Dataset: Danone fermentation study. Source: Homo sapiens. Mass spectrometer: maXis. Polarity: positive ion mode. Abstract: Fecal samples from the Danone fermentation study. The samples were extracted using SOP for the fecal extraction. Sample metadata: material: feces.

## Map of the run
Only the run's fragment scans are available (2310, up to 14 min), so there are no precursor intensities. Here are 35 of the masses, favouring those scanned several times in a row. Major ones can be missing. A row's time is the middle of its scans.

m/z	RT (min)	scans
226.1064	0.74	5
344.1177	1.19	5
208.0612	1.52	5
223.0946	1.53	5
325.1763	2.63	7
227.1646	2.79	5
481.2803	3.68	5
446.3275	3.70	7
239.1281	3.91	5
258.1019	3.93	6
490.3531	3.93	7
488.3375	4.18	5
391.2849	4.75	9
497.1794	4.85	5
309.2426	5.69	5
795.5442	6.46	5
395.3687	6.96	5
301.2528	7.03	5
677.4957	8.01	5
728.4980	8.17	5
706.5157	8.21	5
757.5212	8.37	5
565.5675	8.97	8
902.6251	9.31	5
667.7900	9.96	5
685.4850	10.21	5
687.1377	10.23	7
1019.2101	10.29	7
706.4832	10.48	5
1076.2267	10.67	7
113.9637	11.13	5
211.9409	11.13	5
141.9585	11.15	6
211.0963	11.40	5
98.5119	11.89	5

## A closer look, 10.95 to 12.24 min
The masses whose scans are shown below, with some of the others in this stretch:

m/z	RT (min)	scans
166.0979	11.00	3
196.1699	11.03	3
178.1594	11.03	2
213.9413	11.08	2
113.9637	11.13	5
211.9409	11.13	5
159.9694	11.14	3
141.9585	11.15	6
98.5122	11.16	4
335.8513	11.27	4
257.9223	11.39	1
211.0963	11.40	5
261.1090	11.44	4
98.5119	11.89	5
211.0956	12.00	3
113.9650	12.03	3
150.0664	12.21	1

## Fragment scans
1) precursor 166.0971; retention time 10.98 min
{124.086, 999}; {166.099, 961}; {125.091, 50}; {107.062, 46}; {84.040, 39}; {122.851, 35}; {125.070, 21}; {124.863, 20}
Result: Neutral losses: C2H2O to 124.086. Likely formula C8H11N3O ([M+H]+, ion C8H12N3O+). This scan alone may not settle the call. (p = 0.80)

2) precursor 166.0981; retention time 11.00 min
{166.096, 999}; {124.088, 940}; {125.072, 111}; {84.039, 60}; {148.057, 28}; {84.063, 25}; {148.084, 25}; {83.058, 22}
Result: Neutral losses: C2H2O to 124.088. Small ions: 124.088 C6H10N3+. Candidate ion formulas, none certain: C8H12N3O+ 0.25. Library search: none.

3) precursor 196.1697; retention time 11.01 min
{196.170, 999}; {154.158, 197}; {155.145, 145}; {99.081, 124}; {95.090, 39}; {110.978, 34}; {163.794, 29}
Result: Fragment formulas: 154.158 C10H20N+, 99.081 C6H11O+. The ion is C12H22NO+. (p = 0.96)

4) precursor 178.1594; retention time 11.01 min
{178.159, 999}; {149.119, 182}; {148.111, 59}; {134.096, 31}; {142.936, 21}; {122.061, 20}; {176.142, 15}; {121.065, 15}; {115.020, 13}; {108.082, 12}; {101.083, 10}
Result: Likely formula C12H19N ([M+H]+, ion C12H20N+). This scan alone may not settle the call. (p = 0.88).
Chance of each structure:
  triethyl(phenyl)azanium, CC[N+](CC)(CC)c1ccccc1 as [M]+: 0.12
  N-ethyl-2,3,5,6-tetramethylaniline, CCNc1c(C)c(C)cc(C)c1C as [M+H]+: 0.06
  4-methyl-2,6-dipropylpyridine, CCCc1cc(C)cc(CCC)n1 as [M+H]+: 0.03
  none of these: 0.79

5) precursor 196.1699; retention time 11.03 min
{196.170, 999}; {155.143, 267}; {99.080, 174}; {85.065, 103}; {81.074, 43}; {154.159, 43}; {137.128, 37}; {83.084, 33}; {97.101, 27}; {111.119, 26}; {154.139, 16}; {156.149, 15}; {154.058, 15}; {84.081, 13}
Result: Neutral losses: C2H2O to 154.159. Fragment formulas: 155.143 C10H19O+, 154.159 C10H20N+, 99.080 C6H11O+, 85.065 C5H9O+. Ion formula probably C12H22NO+. (p = 0.88)

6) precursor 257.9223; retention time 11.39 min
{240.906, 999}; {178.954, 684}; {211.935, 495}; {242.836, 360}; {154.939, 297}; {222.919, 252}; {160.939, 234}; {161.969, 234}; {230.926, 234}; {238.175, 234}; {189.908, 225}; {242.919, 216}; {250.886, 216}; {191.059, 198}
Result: Reads as inorganic or metal-containing ion. (p = 0.65)

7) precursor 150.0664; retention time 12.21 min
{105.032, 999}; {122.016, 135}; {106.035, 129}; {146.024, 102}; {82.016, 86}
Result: The ion is C7H8N3O+. (p = 0.98)

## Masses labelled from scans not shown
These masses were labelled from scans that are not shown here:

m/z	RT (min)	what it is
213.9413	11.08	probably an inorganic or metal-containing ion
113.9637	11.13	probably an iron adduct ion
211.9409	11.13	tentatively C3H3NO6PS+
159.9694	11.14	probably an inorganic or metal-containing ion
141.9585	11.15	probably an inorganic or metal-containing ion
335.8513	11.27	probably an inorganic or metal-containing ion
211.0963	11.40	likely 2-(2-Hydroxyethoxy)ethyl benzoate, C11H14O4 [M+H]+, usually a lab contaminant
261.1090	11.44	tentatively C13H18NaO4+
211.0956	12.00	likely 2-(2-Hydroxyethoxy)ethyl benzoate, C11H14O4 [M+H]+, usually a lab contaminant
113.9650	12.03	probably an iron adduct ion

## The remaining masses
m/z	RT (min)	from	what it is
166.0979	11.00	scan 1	probably C8H11N3O [M+H]+
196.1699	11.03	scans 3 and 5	C12H22NO+
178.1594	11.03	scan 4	probably C12H19N [M+H]+
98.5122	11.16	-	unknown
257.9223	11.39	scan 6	probably an inorganic or metal-containing ion
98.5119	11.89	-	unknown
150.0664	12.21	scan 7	C7H8N3O+